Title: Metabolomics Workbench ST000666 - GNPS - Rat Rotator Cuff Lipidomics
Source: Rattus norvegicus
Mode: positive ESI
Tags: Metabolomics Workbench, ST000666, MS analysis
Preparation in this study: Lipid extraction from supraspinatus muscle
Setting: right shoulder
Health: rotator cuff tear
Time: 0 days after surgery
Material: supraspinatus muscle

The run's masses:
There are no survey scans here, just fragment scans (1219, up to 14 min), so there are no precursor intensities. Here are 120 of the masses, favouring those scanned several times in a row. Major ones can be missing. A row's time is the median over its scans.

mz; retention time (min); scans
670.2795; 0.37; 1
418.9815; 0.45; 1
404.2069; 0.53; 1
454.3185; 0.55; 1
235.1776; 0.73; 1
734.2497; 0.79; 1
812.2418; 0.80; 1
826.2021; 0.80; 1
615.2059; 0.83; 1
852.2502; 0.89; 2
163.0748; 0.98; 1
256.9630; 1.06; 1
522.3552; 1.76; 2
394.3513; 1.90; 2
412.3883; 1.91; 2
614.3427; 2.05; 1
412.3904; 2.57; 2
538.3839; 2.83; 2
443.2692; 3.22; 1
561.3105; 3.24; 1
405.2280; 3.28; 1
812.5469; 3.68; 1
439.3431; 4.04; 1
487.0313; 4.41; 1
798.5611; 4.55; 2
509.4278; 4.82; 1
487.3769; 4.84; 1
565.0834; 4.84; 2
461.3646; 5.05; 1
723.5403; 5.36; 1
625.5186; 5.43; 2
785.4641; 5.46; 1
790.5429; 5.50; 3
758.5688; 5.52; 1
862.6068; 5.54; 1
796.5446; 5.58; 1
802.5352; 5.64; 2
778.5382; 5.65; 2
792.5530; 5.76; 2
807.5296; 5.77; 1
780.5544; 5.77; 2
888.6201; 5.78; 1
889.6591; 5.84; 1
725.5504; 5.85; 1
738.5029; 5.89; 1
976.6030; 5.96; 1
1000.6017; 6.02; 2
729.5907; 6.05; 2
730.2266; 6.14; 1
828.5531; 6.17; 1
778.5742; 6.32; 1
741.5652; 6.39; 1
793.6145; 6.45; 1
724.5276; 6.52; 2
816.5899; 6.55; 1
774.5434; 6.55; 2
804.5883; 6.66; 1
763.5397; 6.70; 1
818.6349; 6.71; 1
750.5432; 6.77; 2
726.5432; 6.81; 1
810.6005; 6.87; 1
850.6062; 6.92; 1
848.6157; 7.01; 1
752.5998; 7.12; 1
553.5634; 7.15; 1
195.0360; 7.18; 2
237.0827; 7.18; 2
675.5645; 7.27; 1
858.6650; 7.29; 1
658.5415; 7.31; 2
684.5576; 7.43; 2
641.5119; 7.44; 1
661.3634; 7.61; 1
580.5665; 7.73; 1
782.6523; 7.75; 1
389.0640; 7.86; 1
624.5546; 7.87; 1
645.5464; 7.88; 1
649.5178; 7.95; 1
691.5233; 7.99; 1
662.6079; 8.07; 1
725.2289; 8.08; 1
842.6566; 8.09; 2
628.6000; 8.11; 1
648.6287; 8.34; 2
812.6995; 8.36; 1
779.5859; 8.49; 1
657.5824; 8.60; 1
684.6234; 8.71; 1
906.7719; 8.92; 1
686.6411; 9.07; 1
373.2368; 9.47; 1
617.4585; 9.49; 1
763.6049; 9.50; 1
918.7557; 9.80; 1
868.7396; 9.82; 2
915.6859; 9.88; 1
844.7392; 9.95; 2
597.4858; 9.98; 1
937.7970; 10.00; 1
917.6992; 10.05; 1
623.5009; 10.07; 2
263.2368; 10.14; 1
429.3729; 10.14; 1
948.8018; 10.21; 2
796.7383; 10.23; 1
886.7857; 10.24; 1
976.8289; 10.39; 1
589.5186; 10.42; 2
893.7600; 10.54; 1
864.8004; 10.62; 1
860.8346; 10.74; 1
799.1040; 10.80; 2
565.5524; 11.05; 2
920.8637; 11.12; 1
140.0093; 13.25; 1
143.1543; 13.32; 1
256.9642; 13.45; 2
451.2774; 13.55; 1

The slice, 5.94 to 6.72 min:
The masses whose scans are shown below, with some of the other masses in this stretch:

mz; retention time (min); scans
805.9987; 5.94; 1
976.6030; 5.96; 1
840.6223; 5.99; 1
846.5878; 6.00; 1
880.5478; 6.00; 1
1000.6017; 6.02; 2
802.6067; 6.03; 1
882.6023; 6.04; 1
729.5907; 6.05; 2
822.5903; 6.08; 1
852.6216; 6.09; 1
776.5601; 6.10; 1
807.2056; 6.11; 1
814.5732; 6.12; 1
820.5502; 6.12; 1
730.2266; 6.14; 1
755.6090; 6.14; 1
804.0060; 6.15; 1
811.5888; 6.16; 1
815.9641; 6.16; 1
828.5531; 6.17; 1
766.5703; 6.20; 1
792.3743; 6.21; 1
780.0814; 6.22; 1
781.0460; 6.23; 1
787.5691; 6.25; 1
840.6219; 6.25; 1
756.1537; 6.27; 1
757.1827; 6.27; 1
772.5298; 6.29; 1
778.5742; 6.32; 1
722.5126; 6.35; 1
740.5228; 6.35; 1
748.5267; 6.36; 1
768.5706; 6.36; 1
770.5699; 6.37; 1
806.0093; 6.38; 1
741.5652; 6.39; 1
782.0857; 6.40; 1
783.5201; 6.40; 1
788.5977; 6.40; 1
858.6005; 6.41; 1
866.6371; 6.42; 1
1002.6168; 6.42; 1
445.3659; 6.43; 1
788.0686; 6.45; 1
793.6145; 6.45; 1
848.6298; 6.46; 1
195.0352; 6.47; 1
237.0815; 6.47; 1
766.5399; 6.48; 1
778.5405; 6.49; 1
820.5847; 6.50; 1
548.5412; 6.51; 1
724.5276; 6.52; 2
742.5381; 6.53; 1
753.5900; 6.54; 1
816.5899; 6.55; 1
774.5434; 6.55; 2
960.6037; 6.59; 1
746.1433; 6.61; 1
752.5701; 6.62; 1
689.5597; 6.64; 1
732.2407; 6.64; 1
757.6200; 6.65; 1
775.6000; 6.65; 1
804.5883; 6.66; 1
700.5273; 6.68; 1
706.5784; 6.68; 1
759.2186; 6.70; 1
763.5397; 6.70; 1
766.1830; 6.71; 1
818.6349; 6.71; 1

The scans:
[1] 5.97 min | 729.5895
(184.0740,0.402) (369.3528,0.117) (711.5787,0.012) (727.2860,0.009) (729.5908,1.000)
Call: Probably SM 36:2;O2, C41H81N2O6P, as [M+H]+.
Peak assignments:
m/z 184.0740 C5H15NO4P+
m/z 369.3528 C27H45+
m/z 729.5908 precursor

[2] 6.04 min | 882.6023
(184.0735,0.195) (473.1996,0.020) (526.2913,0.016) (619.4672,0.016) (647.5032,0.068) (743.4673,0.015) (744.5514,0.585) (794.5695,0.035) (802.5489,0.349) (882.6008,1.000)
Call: Probably PC 44:10, C52H84NO8P, as [M+H]+.
Peak assignments:
m/z 184.0735 C5H15NO4P+
m/z 802.5489 C47H79O8P+•
m/z 882.6008 precursor

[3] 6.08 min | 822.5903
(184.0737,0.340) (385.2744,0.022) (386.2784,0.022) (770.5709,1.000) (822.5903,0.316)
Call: Ion formula probably C47H83NO8P+.

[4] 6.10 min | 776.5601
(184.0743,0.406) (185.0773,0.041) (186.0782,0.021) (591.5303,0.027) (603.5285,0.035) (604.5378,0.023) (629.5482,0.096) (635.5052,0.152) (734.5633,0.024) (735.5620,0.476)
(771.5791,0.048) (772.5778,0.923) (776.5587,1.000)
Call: Ion formula probably C45H79NO7P+.

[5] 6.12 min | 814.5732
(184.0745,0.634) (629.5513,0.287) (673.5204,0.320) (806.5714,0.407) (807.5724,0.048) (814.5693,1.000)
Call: Ion formula probably C46H82NNaO7P+. Another ion of the same compound would help confirm this.

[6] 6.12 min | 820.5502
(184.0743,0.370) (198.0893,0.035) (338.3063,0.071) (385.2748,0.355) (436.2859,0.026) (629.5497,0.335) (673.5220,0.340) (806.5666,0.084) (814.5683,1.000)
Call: Ion formula probably C46H79NO9P+. Class: Glycerophospholipids.
Peak assignments:
m/z 184.0743 C5H15NO4P+
m/z 338.3063 C21H40NO2+
m/z 385.2748 C25H37O3+
m/z 629.5497 C41H73O4+

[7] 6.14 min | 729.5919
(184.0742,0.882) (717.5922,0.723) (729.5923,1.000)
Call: Ion C41H82N2O6P+, likely [M+H]+ of C41H81N2O6P; structure open. Class: Sphingolipids.
Peak assignments:
m/z 184.0742 C5H15NO4P+
m/z 729.5923 precursor

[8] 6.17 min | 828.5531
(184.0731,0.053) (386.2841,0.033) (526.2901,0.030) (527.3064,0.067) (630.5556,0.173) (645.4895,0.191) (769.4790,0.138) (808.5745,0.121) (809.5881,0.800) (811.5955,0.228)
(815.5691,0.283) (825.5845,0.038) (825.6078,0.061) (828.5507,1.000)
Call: Ion formula probably C46H80NNaO8P+. This scan alone may not settle the call.

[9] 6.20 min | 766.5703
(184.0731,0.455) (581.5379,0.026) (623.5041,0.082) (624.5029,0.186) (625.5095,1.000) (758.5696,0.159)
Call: Ion formula probably C44H81NO7P+. Class: Glycerophospholipids.
Peak assignments:
m/z 184.0731 C5H15NO4P+

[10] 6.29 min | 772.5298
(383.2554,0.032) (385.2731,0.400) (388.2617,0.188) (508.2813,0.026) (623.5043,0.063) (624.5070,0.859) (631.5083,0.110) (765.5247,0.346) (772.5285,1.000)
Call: Ion formula probably C45H75NO7P+.

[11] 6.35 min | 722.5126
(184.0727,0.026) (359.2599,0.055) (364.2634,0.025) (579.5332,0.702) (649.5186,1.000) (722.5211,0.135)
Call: Ion formula probably C41H73NO7P+. Class: Glycerophospholipids. This scan alone may not settle the call.
Peak assignments:
m/z 359.2599 C23H35O3+
m/z 579.5332 C37H71O4+
m/z 649.5186 C39H72NO4P+•

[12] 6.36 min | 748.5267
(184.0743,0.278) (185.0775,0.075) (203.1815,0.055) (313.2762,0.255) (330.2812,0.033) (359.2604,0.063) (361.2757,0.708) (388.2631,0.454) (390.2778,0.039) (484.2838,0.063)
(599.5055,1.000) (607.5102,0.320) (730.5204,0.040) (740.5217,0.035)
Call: The ion is C43H75NO7P+. Class: Glycerophospholipids.
Peak assignments:
m/z 184.0743 C5H15NO4P+
m/z 313.2762 C22H35N+•
m/z 484.2838 C25H43NO6P+
m/z 599.5055 C39H67O4+
m/z 607.5102 C41H67O3+

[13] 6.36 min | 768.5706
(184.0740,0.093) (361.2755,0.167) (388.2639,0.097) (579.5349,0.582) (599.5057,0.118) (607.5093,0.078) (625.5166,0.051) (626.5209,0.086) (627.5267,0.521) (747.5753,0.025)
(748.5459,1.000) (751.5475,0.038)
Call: Ion formula probably C40H83NO10P+. This scan alone may not settle the call.

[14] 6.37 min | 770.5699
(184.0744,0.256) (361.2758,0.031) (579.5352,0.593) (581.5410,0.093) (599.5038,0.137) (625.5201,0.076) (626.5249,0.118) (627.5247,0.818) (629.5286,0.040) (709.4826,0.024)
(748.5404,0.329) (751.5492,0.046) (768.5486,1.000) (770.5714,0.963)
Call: Ion formula probably C43H81NO8P+. This scan alone may not settle the call.
Peak assignments:
m/z 184.0744 C5H15NO4P+
m/z 579.5352 C37H71O4+
m/z 599.5038 C39H67O4+
m/z 626.5249 C37H73NO4P+
m/z 770.5714 precursor

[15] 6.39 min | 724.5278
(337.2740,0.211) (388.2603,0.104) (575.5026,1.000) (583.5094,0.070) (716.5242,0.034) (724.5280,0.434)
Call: Ion C41H75NO7P+, likely [M+H]+ of C41H74NO7P; structure open. Class: Glycerophospholipids.
Peak assignments:
m/z 337.2740 C21H37O3+
m/z 388.2603 C20H39NO4P+
m/z 575.5026 C37H67O4+
m/z 583.5094 C39H67O3+
m/z 724.5280 precursor

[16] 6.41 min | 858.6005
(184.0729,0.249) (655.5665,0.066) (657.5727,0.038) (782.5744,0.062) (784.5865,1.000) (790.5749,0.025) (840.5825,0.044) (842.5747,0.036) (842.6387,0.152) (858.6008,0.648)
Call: The ion is C50H85NO8P+.

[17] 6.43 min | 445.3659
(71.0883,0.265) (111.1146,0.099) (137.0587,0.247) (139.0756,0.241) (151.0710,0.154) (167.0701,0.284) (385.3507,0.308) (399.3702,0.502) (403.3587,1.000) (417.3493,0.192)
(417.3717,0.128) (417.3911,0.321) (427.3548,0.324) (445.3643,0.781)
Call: Precursor loses H2O to 427.3548, CO to 417.3717. No formula scored well. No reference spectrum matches.

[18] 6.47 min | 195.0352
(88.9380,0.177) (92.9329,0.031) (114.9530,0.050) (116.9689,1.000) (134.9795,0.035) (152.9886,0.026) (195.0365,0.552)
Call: Reads as inorganic or metal-containing ion.

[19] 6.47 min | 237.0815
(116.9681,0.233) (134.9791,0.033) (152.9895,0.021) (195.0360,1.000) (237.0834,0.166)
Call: Reads as inorganic or metal-containing ion.

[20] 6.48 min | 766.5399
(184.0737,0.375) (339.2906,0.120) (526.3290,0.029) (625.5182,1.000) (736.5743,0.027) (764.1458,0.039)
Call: The ion is C43H77NO8P+. Class: Glycerophospholipids.
Peak assignments:
m/z 184.0737 C5H15NO4P+
m/z 339.2906 C21H39O3+
m/z 625.5182 C41H69O4+

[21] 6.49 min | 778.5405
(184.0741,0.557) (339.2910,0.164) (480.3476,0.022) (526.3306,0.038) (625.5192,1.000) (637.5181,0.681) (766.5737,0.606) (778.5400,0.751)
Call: The ion is C44H77NO8P+. Class: Glycerophospholipids.
Peak assignments:
m/z 184.0741 C5H15NO4P+
m/z 339.2910 C21H39O3+
m/z 637.5181 C42H69O4+
m/z 778.5400 precursor

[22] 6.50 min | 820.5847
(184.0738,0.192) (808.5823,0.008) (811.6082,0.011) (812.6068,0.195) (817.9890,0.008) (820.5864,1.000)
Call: Ion formula probably C47H83NO8P+.

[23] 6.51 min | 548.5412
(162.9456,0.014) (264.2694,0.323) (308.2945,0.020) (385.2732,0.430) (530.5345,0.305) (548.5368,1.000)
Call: Lipid: Cer 18:1;O2/18:0 (C36H71NO3, [M+H-H2O]+).
Peak assignments:
m/z 264.2694 C18H34N+
m/z 308.2945 C20H38NO+
m/z 548.5368 precursor

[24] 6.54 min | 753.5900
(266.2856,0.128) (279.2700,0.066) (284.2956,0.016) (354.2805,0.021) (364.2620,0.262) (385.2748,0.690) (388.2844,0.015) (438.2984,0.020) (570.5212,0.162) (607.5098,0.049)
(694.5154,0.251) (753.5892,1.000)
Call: A weak lead: SM 36:1;O2, C41H83N2O6P, [M+Na]+.
Peak assignments:
m/z 266.2856 C18H36N+
m/z 570.5212 C36H69NNaO2+
m/z 694.5154 C38H74NNaO6P+ (loss of C3H9N)
m/z 753.5892 precursor

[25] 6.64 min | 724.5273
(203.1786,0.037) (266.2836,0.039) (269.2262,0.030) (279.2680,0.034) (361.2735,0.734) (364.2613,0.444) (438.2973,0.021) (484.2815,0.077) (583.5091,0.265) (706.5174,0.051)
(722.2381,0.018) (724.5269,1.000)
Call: The ion is C41H75NO7P+. Class: Glycerophospholipids.
Peak assignments:
m/z 203.1786 C15H23+
m/z 266.2836 C18H36N+
m/z 269.2262 C20H29+
m/z 279.2680 C19H35O+
m/z 361.2735 C23H37O3+
m/z 364.2613 C18H39NO4P+
m/z 484.2815 C25H43NO6P+
m/z 583.5091 C39H67O3+
m/z 706.5174 C41H73NO6P+ (loss of H2O)
m/z 724.5269 precursor

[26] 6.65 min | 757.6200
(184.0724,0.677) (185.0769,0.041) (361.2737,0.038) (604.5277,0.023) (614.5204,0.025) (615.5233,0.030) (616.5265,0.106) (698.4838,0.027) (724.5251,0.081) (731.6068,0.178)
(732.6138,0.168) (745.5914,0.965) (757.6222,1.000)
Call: Lipid: SM 38:2;O2 (C43H85N2O6P, [M+H]+).
Peak assignments:
m/z 731.6068 C41H84N2O6P+ (loss of C2H2)
m/z 757.6222 precursor

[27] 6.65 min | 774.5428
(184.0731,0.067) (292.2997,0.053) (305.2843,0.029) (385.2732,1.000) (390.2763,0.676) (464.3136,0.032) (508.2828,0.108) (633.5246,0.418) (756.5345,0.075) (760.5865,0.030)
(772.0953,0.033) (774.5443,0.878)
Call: The ion is C45H77NO7P+. Class: Glycerophospholipids.
Peak assignments:
m/z 184.0731 C5H15NO4P+
m/z 292.2997 C20H38N+
m/z 390.2763 C20H41NO4P+
m/z 508.2828 C27H43NO6P+
m/z 633.5246 C43H69O3+
m/z 756.5345 C45H75NO6P+ (loss of H2O)
m/z 774.5443 precursor

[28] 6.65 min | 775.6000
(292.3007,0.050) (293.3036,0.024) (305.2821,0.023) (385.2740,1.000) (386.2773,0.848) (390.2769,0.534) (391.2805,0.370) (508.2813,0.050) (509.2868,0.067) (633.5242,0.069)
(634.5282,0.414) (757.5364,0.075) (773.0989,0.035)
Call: Ion formula probably C42H84N2O8P+. This scan alone may not settle the call.
Peak assignments:
m/z 292.3007 C20H38N+
m/z 385.2740 C25H37O3+
m/z 390.2769 C20H41NO4P+

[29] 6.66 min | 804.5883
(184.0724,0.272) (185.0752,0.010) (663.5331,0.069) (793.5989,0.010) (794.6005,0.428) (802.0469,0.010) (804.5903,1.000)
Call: Ion formula probably C47H83NO7P+.

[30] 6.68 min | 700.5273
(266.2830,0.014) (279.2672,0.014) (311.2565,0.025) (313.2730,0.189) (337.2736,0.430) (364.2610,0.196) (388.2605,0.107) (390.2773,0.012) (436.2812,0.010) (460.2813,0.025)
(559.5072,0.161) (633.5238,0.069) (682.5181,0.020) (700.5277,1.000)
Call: A weak lead: PE O-34:3, C39H74NO7P, [M+H]+.
Peak assignments:
m/z 313.2730 C19H37O3+
m/z 337.2736 C21H37O3+
m/z 364.2610 C18H39NO4P+
m/z 388.2605 C20H39NO4P+
m/z 460.2813 C23H43NO6P+
m/z 559.5072 C37H67O3+
m/z 633.5238 C36H74O6P+ (loss of C3HNO)
m/z 682.5181 C39H73NO6P+ (loss of H2O)
m/z 700.5277 precursor

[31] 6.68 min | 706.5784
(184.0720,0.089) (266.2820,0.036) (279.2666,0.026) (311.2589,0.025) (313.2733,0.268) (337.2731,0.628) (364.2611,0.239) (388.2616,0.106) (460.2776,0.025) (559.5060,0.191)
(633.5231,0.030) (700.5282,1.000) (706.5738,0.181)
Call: Ion formula probably C39H81NO7P+. Class: Glycerophospholipids.
Peak assignments:
m/z 313.2733 C19H37O3+
m/z 337.2731 C21H37O3+
m/z 364.2611 C18H39NO4P+
m/z 559.5060 C37H67O3+
m/z 706.5738 precursor

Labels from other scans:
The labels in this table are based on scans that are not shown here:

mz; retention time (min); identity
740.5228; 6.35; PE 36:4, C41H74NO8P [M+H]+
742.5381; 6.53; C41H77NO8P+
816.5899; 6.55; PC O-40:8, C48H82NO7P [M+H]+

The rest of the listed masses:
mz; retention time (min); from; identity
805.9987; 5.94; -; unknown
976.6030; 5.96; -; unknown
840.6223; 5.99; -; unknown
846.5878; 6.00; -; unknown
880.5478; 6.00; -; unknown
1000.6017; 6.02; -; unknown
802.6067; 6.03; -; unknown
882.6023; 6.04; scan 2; likely PC 44:10, C52H84NO8P [M+H]+
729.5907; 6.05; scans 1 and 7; likely SM 36:2;O2, C41H81N2O6P [M+H]+
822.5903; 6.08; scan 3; perhaps an isotope peak of C47H83NO8P+
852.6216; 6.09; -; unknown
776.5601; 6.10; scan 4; tentatively C45H79NO7P+
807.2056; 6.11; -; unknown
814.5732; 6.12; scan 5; tentatively C46H82NNaO7P+
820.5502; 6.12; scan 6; tentatively C46H79NO9P+
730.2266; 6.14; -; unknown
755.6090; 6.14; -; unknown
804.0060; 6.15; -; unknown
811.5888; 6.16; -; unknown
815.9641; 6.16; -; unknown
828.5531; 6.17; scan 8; tentatively C46H80NNaO8P+
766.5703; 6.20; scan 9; tentatively C44H81NO7P+
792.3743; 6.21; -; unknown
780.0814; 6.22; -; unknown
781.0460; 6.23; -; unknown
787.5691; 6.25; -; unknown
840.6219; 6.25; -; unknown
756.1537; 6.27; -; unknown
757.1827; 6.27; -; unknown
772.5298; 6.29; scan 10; tentatively C45H75NO7P+
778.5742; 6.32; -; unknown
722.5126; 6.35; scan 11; tentatively C41H73NO7P+
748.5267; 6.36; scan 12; C43H75NO7P+
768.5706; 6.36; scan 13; tentatively C40H83NO10P+
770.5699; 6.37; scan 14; tentatively C43H81NO8P+
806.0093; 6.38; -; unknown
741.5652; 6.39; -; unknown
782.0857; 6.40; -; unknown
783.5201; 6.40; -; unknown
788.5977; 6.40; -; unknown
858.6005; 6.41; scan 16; probably C50H85NO8P+
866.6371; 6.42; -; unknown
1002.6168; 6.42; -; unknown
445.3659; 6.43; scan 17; unknown
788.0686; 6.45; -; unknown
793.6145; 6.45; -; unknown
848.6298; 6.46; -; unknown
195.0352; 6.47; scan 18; probably an inorganic or metal-containing ion
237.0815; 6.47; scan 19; probably an inorganic or metal-containing ion
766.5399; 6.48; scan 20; C43H77NO8P+
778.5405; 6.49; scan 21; C44H77NO8P+
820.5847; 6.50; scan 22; tentatively C47H83NO8P+
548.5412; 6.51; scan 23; Cer 18:1;O2/18:0, C36H71NO3 [M+H-H2O]+
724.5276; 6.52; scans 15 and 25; probably C41H74NO7P [M+H]+
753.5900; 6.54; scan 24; tentatively SM 36:1;O2, C41H83N2O6P [M+Na]+
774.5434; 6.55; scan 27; C45H77NO7P+
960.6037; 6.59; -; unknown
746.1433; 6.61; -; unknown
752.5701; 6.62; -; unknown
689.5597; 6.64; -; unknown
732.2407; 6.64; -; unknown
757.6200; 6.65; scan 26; SM 38:2;O2, C43H85N2O6P [M+H]+
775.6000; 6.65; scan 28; tentatively C42H84N2O8P+
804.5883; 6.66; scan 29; tentatively C47H83NO7P+
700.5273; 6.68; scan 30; tentatively PE O-34:3, C39H74NO7P [M+H]+
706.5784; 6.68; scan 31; tentatively C39H81NO7P+
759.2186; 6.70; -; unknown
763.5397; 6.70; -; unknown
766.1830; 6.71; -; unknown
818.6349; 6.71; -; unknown